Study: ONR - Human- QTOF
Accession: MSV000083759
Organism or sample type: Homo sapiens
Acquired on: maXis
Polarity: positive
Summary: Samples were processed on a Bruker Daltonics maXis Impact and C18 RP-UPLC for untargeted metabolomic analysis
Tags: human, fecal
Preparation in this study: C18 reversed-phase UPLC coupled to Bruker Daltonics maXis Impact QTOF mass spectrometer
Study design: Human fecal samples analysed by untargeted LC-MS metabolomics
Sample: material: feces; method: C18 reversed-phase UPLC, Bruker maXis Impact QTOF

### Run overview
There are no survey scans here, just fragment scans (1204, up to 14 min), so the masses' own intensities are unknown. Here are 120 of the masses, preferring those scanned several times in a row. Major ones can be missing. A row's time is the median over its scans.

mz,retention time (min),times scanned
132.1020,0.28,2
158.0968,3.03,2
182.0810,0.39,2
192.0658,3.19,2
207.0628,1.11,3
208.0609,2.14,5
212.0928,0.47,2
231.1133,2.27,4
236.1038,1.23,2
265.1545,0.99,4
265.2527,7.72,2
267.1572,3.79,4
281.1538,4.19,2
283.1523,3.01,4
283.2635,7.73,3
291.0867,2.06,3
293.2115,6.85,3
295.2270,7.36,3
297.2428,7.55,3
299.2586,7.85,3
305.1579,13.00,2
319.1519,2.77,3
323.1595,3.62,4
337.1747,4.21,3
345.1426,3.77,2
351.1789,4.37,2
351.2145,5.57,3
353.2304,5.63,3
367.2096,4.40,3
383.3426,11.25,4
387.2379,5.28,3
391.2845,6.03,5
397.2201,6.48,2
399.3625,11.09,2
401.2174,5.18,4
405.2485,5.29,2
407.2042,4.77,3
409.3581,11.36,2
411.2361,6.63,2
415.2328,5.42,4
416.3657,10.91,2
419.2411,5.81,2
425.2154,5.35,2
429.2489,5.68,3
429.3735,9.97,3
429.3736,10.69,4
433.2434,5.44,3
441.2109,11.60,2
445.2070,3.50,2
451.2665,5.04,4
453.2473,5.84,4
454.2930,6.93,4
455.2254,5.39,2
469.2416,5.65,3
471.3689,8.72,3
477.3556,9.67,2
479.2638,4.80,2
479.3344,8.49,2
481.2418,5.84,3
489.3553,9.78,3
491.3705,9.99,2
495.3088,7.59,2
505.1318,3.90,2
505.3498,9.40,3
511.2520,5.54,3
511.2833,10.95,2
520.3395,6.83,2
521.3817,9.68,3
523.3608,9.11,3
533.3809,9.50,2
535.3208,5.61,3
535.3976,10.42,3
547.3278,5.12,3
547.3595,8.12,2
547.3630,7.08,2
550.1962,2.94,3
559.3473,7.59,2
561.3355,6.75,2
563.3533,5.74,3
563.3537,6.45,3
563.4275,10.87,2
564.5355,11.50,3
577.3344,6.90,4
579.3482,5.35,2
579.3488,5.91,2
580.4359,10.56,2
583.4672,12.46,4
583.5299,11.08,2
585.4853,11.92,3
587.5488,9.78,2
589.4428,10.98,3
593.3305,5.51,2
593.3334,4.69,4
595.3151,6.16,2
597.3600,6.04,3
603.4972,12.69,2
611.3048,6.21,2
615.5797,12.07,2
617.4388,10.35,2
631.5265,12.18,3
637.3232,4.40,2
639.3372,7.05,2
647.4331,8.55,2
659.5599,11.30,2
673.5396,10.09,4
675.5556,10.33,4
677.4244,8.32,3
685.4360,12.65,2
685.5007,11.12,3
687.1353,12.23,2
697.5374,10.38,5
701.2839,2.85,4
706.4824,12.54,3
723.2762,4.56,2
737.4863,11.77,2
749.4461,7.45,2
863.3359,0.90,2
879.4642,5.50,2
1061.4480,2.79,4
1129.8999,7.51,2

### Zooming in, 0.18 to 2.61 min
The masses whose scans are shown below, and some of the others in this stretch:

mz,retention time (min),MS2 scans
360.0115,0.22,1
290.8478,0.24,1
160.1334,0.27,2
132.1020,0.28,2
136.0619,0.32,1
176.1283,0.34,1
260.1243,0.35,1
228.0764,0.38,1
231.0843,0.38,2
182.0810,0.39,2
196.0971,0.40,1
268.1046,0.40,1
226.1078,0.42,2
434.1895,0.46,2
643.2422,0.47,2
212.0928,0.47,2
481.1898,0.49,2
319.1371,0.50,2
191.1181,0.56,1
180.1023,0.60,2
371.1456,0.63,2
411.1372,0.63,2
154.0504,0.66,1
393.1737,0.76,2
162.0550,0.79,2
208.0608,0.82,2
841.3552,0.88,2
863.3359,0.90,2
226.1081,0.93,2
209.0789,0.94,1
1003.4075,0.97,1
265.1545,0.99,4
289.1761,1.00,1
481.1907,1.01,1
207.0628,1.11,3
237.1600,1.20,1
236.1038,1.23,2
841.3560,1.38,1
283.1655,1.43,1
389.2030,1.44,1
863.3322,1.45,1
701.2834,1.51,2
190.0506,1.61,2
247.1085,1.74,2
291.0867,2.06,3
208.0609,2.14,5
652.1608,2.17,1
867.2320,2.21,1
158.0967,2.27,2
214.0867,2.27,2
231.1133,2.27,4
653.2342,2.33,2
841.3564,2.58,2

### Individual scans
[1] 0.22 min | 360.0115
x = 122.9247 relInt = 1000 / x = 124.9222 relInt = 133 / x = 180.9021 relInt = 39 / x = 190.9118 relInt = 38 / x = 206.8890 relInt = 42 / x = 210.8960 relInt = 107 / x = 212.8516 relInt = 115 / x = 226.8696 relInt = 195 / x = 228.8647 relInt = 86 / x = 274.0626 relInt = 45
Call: Likely inorganic or metal-containing ion.

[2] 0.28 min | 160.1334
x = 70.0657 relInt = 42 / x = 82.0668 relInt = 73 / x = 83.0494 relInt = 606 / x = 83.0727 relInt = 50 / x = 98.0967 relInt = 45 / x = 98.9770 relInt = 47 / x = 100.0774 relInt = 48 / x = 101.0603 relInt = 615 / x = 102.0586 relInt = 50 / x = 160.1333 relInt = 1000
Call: Ion formula C8H18NO2+; adduct and structure open.
Peaks:
- 160.1333 precursor
- 101.0603 C5H9O2+
- 98.0967 C6H12N+
- 83.0494 C5H7O+
- 70.0657 C4H8N+

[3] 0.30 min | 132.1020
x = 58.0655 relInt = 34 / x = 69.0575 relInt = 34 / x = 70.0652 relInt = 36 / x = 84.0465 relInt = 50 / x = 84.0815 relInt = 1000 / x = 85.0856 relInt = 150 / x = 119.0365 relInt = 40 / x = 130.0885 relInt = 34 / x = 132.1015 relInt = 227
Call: Ion C6H14NO2+, likely [M+H]+ of C6H13NO2; structure open.
Peaks:
- 132.1015 precursor
- 84.0815 C5H10N+
Ranked candidates for C6H13NO2 [M+H]+:
- 4-(2-Hydroxyethyl)morpholine, OCCN1CCOCC1 (0.12)
- something else (0.88)

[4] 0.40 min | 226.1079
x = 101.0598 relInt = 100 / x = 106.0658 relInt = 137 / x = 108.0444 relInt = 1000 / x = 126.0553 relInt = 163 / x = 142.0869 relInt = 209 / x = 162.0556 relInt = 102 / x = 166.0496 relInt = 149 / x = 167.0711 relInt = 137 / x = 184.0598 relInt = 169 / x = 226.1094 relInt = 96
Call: Ion C11H16NO4+, likely [M+H]+ of C11H15NO4; structure open.
Peaks:
- 226.1094 precursor
- 184.0598 C8H10NO4+
- 167.0711 C9H11O3+
- 166.0496 C8H8NO3+
- 162.0556 C9H8NO2+
- 142.0869 C7H12NO2+
- 126.0553 C6H8NO2+
- 108.0444 C6H6NO+
- 106.0658 C7H8N+
- 101.0598 C5H9O2+

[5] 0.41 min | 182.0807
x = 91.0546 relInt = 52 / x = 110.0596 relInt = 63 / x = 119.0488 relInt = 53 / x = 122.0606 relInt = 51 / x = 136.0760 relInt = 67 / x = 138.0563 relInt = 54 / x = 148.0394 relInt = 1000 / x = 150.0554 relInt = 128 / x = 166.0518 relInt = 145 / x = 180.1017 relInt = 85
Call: C9H11NO3, seen as [M+H]+; assigned to Tyrosine, NC(Cc1ccc(O)cc1)C(=O)O.
Peaks:
- 150.0554 C8H8NO2+
- 148.0394 C8H6NO2+
- 136.0760 C8H10NO+ tyrosine immonium
- 122.0606 C7H8NO+
- 119.0488 C8H7O+
- 110.0596 C6H8NO+
- 91.0546 C7H7+ benzyl/tropylium
Ranked candidates for C9H11NO3 [M+H]+:
- Tyrosine, NC(Cc1ccc(O)cc1)C(=O)O (0.90)
- something else (0.10)

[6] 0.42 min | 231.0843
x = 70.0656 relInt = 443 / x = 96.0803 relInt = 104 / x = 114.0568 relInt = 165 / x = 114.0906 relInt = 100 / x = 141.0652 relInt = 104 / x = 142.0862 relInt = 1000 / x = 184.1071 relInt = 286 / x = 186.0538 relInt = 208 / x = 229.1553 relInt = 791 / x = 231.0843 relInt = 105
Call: By mass alone: 96.0803 C6H10N+, 70.0656 C4H8N+. Formula: undetermined. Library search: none.

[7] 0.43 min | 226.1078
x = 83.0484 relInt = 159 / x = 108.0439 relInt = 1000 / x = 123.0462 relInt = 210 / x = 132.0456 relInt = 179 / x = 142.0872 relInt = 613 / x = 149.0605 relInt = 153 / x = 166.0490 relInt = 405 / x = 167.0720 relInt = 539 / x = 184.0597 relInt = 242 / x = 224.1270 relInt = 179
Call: Ion C11H16NO4+, likely [M+H]+ of C11H15NO4; structure open.

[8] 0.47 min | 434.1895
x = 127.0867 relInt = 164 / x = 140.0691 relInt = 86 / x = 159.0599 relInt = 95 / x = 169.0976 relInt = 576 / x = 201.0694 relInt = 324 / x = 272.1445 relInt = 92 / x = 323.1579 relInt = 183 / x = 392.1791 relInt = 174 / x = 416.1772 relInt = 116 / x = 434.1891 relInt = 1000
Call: Ion C17H32N5O4S2+, likely [M+H]+ of C17H31N5O4S2; structure open. Class: Carboxylic acids and derivatives.
Peaks:
- 434.1891 precursor
- 392.1791 C15H30N5O3S2+
- 323.1579 C12H27N4O2S2+
- 169.0976 C8H13N2O2+
- 159.0599 C6H11N2OS+
- 140.0691 C5H8N4O+•
- 127.0867 C6H11N2O+

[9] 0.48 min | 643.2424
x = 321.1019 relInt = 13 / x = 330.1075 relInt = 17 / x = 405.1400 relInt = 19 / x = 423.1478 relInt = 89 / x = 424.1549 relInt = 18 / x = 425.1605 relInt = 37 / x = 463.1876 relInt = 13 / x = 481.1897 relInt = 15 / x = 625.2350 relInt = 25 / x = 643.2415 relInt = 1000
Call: Formula C30H33F3N8O3S ([M+H]+), rings plus double bonds: 17. No structure assigned.
Peaks:
- 643.2415 precursor
- 625.2350 C30H32F3N8O2S+

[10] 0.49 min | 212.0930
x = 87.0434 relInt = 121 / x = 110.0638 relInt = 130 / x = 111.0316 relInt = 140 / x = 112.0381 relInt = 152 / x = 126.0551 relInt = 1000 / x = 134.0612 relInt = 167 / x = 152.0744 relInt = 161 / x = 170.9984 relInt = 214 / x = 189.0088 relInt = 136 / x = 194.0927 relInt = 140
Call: Ion C10H14NO4+, likely [M+H]+ of C10H13NO4; structure open. This scan alone may not settle the call.
Peaks:
- 134.0612 C8H8NO+
- 126.0551 C6H8NO2+
- 111.0316 C5H5NO2+•
- 87.0434 C4H7O2+

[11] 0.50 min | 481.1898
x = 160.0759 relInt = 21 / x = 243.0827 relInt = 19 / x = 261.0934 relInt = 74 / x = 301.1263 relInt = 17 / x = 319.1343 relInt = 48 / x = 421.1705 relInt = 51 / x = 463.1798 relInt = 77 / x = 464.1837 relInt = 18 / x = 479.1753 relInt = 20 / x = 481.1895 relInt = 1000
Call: Ion formula C18H34NaO13+; adduct and structure open. This scan alone may not settle the call.

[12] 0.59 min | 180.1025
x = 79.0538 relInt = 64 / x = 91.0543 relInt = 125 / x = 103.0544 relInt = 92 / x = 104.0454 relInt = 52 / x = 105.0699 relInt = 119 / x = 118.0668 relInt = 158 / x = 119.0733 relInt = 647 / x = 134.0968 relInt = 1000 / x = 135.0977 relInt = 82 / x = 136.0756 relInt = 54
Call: Ion C10H14NO2+, likely [M+H]+ of C10H13NO2; structure open.
Peaks:
- 136.0756 C8H10NO+
- 134.0968 C9H12N+
- 119.0733 C8H9N+•
- 105.0699 C8H9+
- 103.0544 C8H7+
- 91.0543 C7H7+
- 79.0538 C6H7+
Ranked candidates for C10H13NO2 [M+H]+:
- N-Methylphenylalanine, CNC(Cc1ccccc1)C(=O)O (0.46)
- something else (0.54)

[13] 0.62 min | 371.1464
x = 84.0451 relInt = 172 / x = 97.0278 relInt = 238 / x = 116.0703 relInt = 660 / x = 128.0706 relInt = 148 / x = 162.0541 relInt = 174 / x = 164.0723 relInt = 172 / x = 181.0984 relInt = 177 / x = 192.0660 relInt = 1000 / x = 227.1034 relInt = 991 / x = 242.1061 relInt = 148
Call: Ion formula C16H23N2O8+; adduct and structure open.
Peaks:
- 242.1061 C14H14N2O2+•
- 227.1034 C10H15N2O4+
- 192.0660 C10H10NO3+
- 181.0984 C9H13N2O2+
- 128.0706 C6H10NO2+
- 116.0703 C5H10NO2+
- 97.0278 C5H5O2+
- 84.0451 C4H6NO+

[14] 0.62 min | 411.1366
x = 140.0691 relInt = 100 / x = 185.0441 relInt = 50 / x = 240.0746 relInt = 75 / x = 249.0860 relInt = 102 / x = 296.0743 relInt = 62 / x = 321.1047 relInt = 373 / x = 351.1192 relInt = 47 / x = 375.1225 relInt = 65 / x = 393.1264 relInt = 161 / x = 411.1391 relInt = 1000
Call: Neutral losses: H2O to 393.1264. Formula: undetermined. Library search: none.

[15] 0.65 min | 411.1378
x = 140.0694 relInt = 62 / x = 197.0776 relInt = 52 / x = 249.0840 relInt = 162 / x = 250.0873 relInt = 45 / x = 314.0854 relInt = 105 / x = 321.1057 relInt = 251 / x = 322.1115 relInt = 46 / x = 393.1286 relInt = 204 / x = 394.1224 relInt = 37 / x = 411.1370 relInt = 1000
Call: Best ion formula, uncertain: C16H24N2NaO9+.
Peaks:
- 411.1370 precursor
- 393.1286 C16H22N2NaO8+
- 321.1057 C13H18N2NaO6+
- 314.0854 C11H17NNaO8+
- 249.0840 C10H14N2NaO4+
- 197.0776 C5H13N2O6+
- 140.0694 C5H11NNaO2+

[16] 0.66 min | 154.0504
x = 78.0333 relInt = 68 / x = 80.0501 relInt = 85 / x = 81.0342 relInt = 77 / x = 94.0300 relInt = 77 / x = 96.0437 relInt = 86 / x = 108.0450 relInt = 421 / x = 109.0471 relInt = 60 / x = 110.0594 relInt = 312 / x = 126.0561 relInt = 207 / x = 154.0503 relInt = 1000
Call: Best ion formula, uncertain: C7H8NO3+. The call may need more than this one scan.
Peaks:
- 154.0503 precursor
- 126.0561 C6H8NO2+
- 110.0594 C6H8NO+
- 108.0450 C6H6NO+
- 96.0437 C5H6NO+
- 81.0342 C5H5O+
- 80.0501 C5H6N+
- 78.0333 C5H4N+
Ranked candidates for C7H7NO3 [M+H]+:
- 5-Aminosalicylic acid, Nc1ccc(O)c(C(=O)O)c1 (0.15)
- something else (0.85)

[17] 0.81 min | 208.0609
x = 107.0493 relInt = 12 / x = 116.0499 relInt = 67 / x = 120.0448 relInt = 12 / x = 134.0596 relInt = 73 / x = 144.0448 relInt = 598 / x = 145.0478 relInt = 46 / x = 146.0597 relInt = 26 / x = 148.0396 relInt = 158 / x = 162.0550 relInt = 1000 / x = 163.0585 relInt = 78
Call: Ion C10H10NO4+, likely [M+H]+ of C10H9NO4; structure open.
Peaks:
- 162.0550 C9H8NO2+
- 148.0396 C8H6NO2+
- 144.0448 C9H6NO+
- 134.0596 C8H8NO+
- 116.0499 C8H6N+
Ranked candidates for C10H9NO4 [M+H]+:
- 2-(7-hydroxy-2-oxo-1,3-dihydroindol-3-yl)acetic acid, O=C(O)CC1C(=O)Nc2c(O)cccc21 (0.14)
- 2-(6-hydroxy-2-oxo-1,3-dihydroindol-3-yl)acetic acid, O=C(O)CC1C(=O)Nc2cc(O)ccc21 (0.05)
- 2-(5-hydroxy-2-oxo-1,3-dihydroindol-3-yl)acetic acid, O=C(O)CC1C(=O)Nc2ccc(O)cc21 (in silico) (0.03)
- something else (0.78)

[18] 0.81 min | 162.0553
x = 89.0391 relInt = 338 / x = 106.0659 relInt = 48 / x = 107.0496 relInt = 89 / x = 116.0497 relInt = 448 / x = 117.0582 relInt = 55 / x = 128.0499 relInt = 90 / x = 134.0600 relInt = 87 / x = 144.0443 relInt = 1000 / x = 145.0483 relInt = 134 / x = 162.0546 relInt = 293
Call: Ion formula C9H8NO2+; adduct and structure open. May be an in-source fragment.
Peaks:
- 162.0546 precursor
- 144.0443 C9H6NO+
- 134.0600 C8H8NO+
- 116.0497 C8H6N+
- 107.0496 C7H7O+
- 106.0659 C7H8N+
- 89.0391 C7H5+

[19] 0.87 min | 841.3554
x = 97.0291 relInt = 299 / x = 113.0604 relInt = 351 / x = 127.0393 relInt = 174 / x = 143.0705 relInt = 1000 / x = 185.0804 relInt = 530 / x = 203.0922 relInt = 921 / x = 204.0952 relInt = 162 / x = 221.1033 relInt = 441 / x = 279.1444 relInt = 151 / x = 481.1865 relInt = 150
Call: By mass alone: 143.0705 C7H11O3+, 127.0393 C6H7O3+, 113.0604 C6H9O2+, 97.0291 C5H5O2+. Formula: undetermined. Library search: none.

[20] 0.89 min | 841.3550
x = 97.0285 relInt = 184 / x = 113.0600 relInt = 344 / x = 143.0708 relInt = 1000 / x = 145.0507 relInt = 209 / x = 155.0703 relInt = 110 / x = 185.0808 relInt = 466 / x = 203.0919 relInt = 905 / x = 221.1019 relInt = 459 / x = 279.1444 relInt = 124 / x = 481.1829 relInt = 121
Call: By mass alone: 143.0708 C7H11O3+, 113.0600 C6H9O2+, 97.0285 C5H5O2+. Formula: undetermined. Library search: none.

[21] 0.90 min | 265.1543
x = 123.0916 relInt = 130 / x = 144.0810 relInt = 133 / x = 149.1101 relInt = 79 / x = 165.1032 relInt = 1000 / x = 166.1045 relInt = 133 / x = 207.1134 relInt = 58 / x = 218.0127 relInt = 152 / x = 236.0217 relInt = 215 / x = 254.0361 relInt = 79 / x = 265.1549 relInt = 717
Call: By mass alone: 165.1032 C9H13N2O+, 144.0810 C10H10N+, 123.0916 C7H11N2+. Candidate ion formulas, none certain: C14H21N2O3+, score 0.23. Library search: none.

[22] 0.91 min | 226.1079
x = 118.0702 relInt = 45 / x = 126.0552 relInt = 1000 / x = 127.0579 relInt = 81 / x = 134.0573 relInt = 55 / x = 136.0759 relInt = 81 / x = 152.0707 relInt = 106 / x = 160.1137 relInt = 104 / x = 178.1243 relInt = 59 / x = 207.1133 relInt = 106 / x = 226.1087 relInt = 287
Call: Best ion formula, uncertain: C11H16NO4+.
Peaks:
- 226.1087 precursor
- 152.0707 C8H10NO2+
- 136.0759 C8H10NO+
- 126.0552 C6H8NO2+

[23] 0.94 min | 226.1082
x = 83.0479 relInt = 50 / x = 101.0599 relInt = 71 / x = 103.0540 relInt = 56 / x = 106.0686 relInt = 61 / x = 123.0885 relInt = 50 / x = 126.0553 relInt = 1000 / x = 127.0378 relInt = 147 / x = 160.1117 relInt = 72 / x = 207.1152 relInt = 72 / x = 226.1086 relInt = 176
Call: Ion C11H16NO4+, likely [M+H]+ of C11H15NO4; structure open. This scan alone may not settle the call.
Peaks:
- 226.1086 precursor
- 126.0553 C6H8NO2+
- 103.0540 C8H7+
- 101.0599 C5H9O2+
Ranked candidates for C11H15NO4 [M+H]+:
- 5-(3-hydroxy-2-methyl-4-oxo-1-pyridinyl)pentanoic acid, Cc1c(O)c(=O)ccn1CCCCC(=O)O (0.20)
- something else (0.80)

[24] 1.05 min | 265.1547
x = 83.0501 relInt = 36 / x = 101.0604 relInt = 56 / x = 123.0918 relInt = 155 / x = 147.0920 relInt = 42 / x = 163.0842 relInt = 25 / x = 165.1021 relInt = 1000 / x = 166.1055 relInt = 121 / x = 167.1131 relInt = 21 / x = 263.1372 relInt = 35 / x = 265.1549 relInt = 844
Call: Candidate ion formulas, none certain: C14H21N2O3+, score 0.84. If right, neutral C14H20N2O3, [M+H]+. If C14H21N2O3+: assigned ions: 165.1021 C9H13N2O+, 147.0920 C9H11N2+, 123.0918 C7H11N2+, 101.0604 C5H9O2+. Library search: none.

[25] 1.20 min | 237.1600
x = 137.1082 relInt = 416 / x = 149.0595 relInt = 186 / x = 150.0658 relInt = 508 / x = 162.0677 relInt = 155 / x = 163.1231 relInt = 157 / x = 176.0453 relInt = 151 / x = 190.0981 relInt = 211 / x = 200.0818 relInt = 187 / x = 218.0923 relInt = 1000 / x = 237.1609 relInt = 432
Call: By mass alone: 163.1231 C10H15N2+, 137.1082 C8H13N2+. Formula: undetermined. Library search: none.

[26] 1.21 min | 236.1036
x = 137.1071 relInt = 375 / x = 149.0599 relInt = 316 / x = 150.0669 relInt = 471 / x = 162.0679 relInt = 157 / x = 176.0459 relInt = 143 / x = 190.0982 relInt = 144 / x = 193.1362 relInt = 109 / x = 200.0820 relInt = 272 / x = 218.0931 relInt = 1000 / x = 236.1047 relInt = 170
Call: Ion C11H14N3O3+, likely [M+H]+ of C11H13N3O3; structure open.
Peaks:
- 236.1047 precursor
- 218.0931 C11H12N3O2+
- 200.0820 C11H10N3O+
- 190.0982 C10H12N3O+
- 176.0459 C8H6N3O2+
- 162.0679 C10H10O2+•
- 150.0669 C7H8N3O+
- 149.0599 C9H9O2+
- 137.1071 C8H13N2+
Ranked candidates for C11H13N3O3 [M+H]+:
- O=C(O)CCCNc1nc2ccc(O)cc2[nH]1 (in silico) (0.18)
- something else (0.82)

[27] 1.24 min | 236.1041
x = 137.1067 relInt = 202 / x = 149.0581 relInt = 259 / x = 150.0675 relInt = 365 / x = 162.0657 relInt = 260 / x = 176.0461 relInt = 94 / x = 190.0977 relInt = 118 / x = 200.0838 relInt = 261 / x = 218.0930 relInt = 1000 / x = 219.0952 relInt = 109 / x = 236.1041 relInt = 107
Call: Neutral losses: H2O to 218.0930, 2 H2O to 200.0838, CH2O2 to 190.0977. Candidate ion formulas, none certain: C11H14N3O3+, score 0.44. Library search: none.

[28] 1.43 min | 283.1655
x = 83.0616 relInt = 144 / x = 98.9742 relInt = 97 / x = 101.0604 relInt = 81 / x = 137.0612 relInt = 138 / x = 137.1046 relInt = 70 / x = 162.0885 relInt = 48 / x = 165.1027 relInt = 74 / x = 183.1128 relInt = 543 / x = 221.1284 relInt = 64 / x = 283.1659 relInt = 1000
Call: By mass alone: 165.1027 C9H13N2O+, 101.0604 C5H9O2+. Candidate ion formulas, none certain: C14H23N2O4+, score 0.24. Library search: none.

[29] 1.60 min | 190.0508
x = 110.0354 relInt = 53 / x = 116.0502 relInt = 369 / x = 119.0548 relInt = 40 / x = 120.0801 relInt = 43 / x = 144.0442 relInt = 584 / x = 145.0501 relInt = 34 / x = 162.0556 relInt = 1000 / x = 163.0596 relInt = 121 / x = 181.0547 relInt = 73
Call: Likely Kynurenic acid, O=C(O)c1cc(=O)c2ccccc2[nH]1 (C10H7NO3, [M+H]+). Class: Quinolines and derivatives.
Peaks:
- 162.0556 C9H8NO2+
- 144.0442 C9H6NO+
- 116.0502 C8H6N+
Ranked candidates for C10H7NO3 [M+H]+:
- Kynurenic acid, O=C(O)c1cc(=O)c2ccccc2[nH]1 (0.79)
- 8-hydroxy-2-quinolinecarboxylic acid, O=C(O)c1ccc2cccc(O)c2n1 (0.05)
- something else (0.16)

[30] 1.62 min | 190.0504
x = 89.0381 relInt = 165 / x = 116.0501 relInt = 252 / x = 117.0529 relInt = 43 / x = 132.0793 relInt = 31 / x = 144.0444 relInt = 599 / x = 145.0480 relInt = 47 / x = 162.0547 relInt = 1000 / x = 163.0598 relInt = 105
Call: Putatively Kynurenic acid (C10H7NO3, [M+H]+): O=C(O)c1cc(O)c2ccccc2n1 The spectrum does not separate it from 1-oxo-1,2-dihydroisoquinoline-3-carboxylic acid (O=C(O)c1cc2ccccc2c(=O)[nH]1). Compound class: Quinolines and derivatives.
Peaks:
- 162.0547 C9H8NO2+
- 144.0444 C9H6NO+
- 116.0501 C8H6N+
- 89.0381 C7H5+

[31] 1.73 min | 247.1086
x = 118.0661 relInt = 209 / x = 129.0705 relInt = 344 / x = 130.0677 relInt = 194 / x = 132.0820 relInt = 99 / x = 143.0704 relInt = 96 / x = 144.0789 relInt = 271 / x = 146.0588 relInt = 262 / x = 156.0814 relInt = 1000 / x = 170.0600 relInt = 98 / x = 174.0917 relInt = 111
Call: Ion C13H15N2O3+, likely [M+H]+ of C13H14N2O3; structure open.
Peaks:
- 174.0917 C11H12NO+
- 170.0600 C11H8NO+
- 156.0814 C11H10N+
- 143.0704 C7H11O3+
- 132.0820 C9H10N+
- 129.0705 C10H9+
- 118.0661 C8H8N+
Ranked candidates for C13H14N2O3 [M+H]+:
- O=C(O)C1Cc2c([nH]c3ccccc23)C(CO)N1 (0.38)
- 3-(2-acetyl-1H-indol-3-yl)-2-aminopropanoic acid, CC(=O)c1[nH]c2ccccc2c1CC(N)C(=O)O (0.04)
- 3-(3-acetylindol-3-yl)-2-aminopropanoic acid, CC(=O)C1(CC(N)C(=O)O)C=Nc2ccccc21 (0.03)
- something else (0.55)

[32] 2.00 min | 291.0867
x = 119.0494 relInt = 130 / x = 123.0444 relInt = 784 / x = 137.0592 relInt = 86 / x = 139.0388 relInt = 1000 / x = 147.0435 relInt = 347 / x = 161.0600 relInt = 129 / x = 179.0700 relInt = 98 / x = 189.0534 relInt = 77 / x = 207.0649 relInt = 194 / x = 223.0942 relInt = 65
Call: [M+H]+, C15H14O6, Oc1cc(O)c2c(c1)OC(c1ccc(O)c(O)c1)C(O)C2, epicatechin [level 2] Alternative with the same formula: 3`,4,4`,5,7-Pentahydroxyflavan (Oc1cc(O)c2c(c1)OC(c1ccc(O)c(O)c1)CC2O). Compound class: Flavonoids.
Peaks:
- 207.0649 C11H11O4+
- 179.0700 C10H11O3+
- 161.0600 C10H9O2+
- 147.0435 C9H7O2+
- 139.0388 C7H7O3+
- 123.0444 C7H7O2+
- 119.0494 C8H7O+

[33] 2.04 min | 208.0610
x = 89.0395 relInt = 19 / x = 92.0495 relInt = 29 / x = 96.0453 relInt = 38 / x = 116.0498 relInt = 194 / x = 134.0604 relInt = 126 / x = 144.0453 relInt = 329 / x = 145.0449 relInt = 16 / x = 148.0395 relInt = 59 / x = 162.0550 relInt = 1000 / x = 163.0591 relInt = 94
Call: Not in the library, but it fragments like 2-oxo-1,2,3,4-tetrahydroquinoline-4-carboxylic acid (O=C1CC(C(=O)O)c2ccccc2N1) offset by +15.9949 = +O. Formula C10H9NO4, [M+H]+. Most simply an extra oxygen (hydroxylated or oxidized form), position undetermined. The scaffold is a hypothesis.
Peaks:
- 162.0550 C9H8NO2+
- 148.0395 C8H6NO2+
- 144.0453 C9H6NO+
- 134.0604 C8H8NO+

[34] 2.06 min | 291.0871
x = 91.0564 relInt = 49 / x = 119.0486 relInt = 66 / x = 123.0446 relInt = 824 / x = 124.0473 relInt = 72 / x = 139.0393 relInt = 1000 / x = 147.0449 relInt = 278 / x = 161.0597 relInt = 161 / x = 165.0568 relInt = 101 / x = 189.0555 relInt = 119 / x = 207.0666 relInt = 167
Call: C15H14O6, seen as [M+H]+. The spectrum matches epicatechin, c1(C2Oc3cc(O)cc(O)c3CC2O)ccc(O)c(O)c1 (MSI level 2). Ambiguous: 3`,4,4`,5,7-Pentahydroxyflavan (Oc1cc(O)c2c(c1)OC(c1ccc(O)c(O)c1)CC2O) fits too.
Peaks:
- 207.0666 C11H11O4+
- 189.0555 C11H9O3+
- 161.0597 C10H9O2+
- 147.0449 C9H7O2+
- 139.0393 C7H7O3+
- 123.0446 C7H7O2+
- 119.0486 C8H7O+

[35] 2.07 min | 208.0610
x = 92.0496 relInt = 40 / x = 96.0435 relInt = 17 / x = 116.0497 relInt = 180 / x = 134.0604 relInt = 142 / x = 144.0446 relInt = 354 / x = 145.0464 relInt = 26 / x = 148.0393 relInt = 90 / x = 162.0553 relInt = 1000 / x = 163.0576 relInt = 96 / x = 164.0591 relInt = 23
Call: Ion C10H10NO4+, likely [M+H]+ of C10H9NO4; structure open.
Peaks:
- 162.0553 C9H8NO2+
- 148.0393 C8H6NO2+
- 144.0446 C9H6NO+
- 134.0604 C8H8NO+
- 116.0497 C8H6N+
Ranked candidates for C10H9NO4 [M+H]+:
- 2-(7-hydroxy-2-oxo-1,3-dihydroindol-3-yl)acetic acid, O=C(O)CC1C(=O)Nc2c(O)cccc21 (0.14)
- 2-(6-hydroxy-2-oxo-1,3-dihydroindol-3-yl)acetic acid, O=C(O)CC1C(=O)Nc2cc(O)ccc21 (0.05)
- 2-(5-hydroxy-2-oxo-1,3-dihydroindol-3-yl)acetic acid, O=C(O)CC1C(=O)Nc2ccc(O)cc21 (in silico) (0.03)
- something else (0.78)

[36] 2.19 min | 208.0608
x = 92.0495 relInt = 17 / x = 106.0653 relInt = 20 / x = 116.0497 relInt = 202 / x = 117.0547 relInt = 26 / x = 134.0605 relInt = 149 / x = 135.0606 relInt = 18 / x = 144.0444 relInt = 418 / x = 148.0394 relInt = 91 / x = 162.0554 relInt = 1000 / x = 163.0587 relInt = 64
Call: Ion C10H10NO4+, likely [M+H]+ of C10H9NO4; structure open. Class: Indoles and derivatives.
Peaks:
- 162.0554 C9H8NO2+
- 148.0394 C8H6NO2+
- 144.0444 C9H6NO+
- 134.0605 C8H8NO+
- 116.0497 C8H6N+
Ranked candidates for C10H9NO4 [M+H]+:
- 2-(7-hydroxy-2-oxo-1,3-dihydroindol-3-yl)acetic acid, O=C(O)CC1C(=O)Nc2c(O)cccc21 (0.14)
- 2-(6-hydroxy-2-oxo-1,3-dihydroindol-3-yl)acetic acid, O=C(O)CC1C(=O)Nc2cc(O)ccc21 (0.05)
- 2-(5-hydroxy-2-oxo-1,3-dihydroindol-3-yl)acetic acid, O=C(O)CC1C(=O)Nc2ccc(O)cc21 (in silico) (0.03)
- something else (0.78)

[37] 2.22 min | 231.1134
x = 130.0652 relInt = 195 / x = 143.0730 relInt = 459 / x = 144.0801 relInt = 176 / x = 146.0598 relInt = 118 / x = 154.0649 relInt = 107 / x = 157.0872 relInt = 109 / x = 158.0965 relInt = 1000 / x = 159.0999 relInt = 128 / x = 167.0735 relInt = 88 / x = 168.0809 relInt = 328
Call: C13H14N2O2, seen as [M+H]+. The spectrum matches Tetrahydroharman-3-carboxylic acid, CC1NC(C(=O)O)Cc2c1[nH]c1ccccc21 (MSI level 2). (Harmala alkaloids).
Peaks:
- 168.0809 C12H10N+
- 158.0965 C11H12N+
- 154.0649 C11H8N+
- 146.0598 C9H8NO+
- 144.0801 C10H10N+
- 143.0730 C10H9N+•
- 130.0652 C9H8N+ indolylmethyl (quinolinium)

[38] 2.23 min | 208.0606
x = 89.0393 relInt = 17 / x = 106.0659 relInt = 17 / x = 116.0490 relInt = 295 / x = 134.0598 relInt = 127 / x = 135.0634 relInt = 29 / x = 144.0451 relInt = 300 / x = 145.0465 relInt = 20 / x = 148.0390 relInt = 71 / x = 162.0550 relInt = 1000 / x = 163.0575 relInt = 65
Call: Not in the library, but it fragments like 2-oxo-1,2,3,4-tetrahydroquinoline-4-carboxylic acid (O=C1CC(C(=O)O)c2ccccc2N1) offset by +15.9949 = +O. Formula C10H9NO4, [M+H]+. Likely change: an extra oxygen (hydroxylated or oxidized form). The scaffold is a hypothesis.
Peaks:
- 162.0550 C9H8NO2+
- 148.0390 C8H6NO2+
- 144.0451 C9H6NO+
- 134.0598 C8H8NO+

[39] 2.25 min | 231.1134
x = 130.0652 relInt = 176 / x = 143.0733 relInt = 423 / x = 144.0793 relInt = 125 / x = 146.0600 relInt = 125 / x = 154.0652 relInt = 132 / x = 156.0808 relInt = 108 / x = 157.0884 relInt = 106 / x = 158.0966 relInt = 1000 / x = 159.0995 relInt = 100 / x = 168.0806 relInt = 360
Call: Tetrahydroharman-3-carboxylic acid, C13H14N2O2, [M+H]+, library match (level 2). SMILES c1cccc2c3c([nH]c12)C(C)NC(C(=O)O)C3.
Peaks:
- 168.0806 C12H10N+
- 158.0966 C11H12N+
- 157.0884 C11H11N+•
- 156.0808 C11H10N+
- 154.0652 C11H8N+
- 146.0600 C9H8NO+
- 143.0733 C10H9N+•
- 130.0652 C9H8N+ indolylmethyl (quinolinium)

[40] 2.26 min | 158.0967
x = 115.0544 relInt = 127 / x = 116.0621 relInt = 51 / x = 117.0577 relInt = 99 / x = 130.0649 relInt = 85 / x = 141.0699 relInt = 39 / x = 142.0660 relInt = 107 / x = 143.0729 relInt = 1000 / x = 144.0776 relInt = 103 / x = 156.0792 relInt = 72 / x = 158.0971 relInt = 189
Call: Ion formula C11H12N+; adduct and structure open. May be an in-source fragment.
Peaks:
- 158.0971 precursor
- 143.0729 C10H9N+•
- 142.0660 C10H8N+
- 130.0649 C9H8N+
- 115.0544 C9H7+

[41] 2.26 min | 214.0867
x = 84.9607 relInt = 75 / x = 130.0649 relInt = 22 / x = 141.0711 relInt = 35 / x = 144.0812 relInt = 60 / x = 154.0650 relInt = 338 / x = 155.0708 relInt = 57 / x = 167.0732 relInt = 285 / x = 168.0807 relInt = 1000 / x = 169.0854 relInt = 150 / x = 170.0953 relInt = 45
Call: Elutes with scan 37, and the two masses fit one molecule, C13H14N2O2, as [M+H]+ there and [M+H-NH3]+ here. That would make the ion C13H12NO2+.
Peaks:
- 168.0807 C12H10N+
- 167.0732 C12H9N+•
- 154.0650 C11H8N+
- 144.0812 C10H10N+

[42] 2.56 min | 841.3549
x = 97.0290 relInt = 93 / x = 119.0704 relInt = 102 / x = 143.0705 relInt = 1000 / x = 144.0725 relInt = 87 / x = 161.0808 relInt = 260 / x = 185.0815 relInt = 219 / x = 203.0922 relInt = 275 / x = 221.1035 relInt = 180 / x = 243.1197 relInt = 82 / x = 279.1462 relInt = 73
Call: By mass alone: 143.0705 C7H11O3+, 119.0704 C5H11O3+, 97.0290 C5H5O2+. Formula: undetermined. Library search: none.

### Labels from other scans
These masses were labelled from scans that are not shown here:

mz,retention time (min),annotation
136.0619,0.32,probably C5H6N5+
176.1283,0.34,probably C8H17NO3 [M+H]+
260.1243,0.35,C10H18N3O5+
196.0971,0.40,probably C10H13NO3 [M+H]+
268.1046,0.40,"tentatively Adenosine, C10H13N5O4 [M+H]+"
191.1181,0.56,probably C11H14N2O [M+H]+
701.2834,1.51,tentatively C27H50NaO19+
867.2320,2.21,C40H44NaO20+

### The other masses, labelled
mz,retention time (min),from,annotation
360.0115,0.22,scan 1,probably an inorganic or metal-containing ion
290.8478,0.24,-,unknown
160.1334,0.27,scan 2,C8H18NO2+
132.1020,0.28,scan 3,probably C6H13NO2 [M+H]+
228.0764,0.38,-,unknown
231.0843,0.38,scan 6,unknown
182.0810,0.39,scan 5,"Tyrosine, C9H11NO3 [M+H]+"
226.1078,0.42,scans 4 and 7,probably C11H15NO4 [M+H]+
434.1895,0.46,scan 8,probably C17H31N5O4S2 [M+H]+
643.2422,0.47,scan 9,probably C30H33F3N8O3S [M+H]+
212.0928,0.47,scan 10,probably C10H13NO4 [M+H]+
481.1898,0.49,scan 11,probably C18H34NaO13+
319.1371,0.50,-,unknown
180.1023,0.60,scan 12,probably C10H13NO2 [M+H]+
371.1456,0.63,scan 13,C16H23N2O8+
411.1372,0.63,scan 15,tentatively C16H24N2NaO9+
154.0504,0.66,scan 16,tentatively C7H8NO3+
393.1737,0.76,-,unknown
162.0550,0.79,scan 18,C9H8NO2+
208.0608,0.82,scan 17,probably C10H9NO4 [M+H]+
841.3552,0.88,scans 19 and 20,unknown
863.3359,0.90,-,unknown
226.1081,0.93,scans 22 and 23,probably C11H15NO4 [M+H]+
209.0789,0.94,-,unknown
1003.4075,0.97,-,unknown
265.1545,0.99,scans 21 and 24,unknown
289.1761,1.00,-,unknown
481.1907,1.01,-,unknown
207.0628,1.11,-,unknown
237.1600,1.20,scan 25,unknown
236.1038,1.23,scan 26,probably C11H13N3O3 [M+H]+
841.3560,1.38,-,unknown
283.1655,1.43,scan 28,unknown
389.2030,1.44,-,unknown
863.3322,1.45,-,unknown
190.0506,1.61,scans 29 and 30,"likely Kynurenic acid, C10H7NO3 [M+H]+"
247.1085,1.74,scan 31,probably C13H14N2O3 [M+H]+
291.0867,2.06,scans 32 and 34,"putatively epicatechin or an isomer, C15H14O6 [M+H]+"
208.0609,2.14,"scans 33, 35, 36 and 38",probably C10H9NO4 [M+H]+
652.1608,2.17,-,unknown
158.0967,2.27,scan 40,C11H12N+
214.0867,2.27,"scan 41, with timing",probably [M+H-NH3]+ of the molecule that gives 231.1133 (putatively Tetrahydroharman-3-carboxylic acid)
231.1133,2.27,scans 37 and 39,"putatively Tetrahydroharman-3-carboxylic acid, C13H14N2O2 [M+H]+"
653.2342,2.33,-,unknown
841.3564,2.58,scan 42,unknown

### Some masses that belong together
- At 2.27 min, 2 masses probably come from one molecule, putatively Tetrahydroharman-3-carboxylic acid (C13H14N2O2): 231.1133 [M+H]+ and 214.0867 [M+H-NH3]+.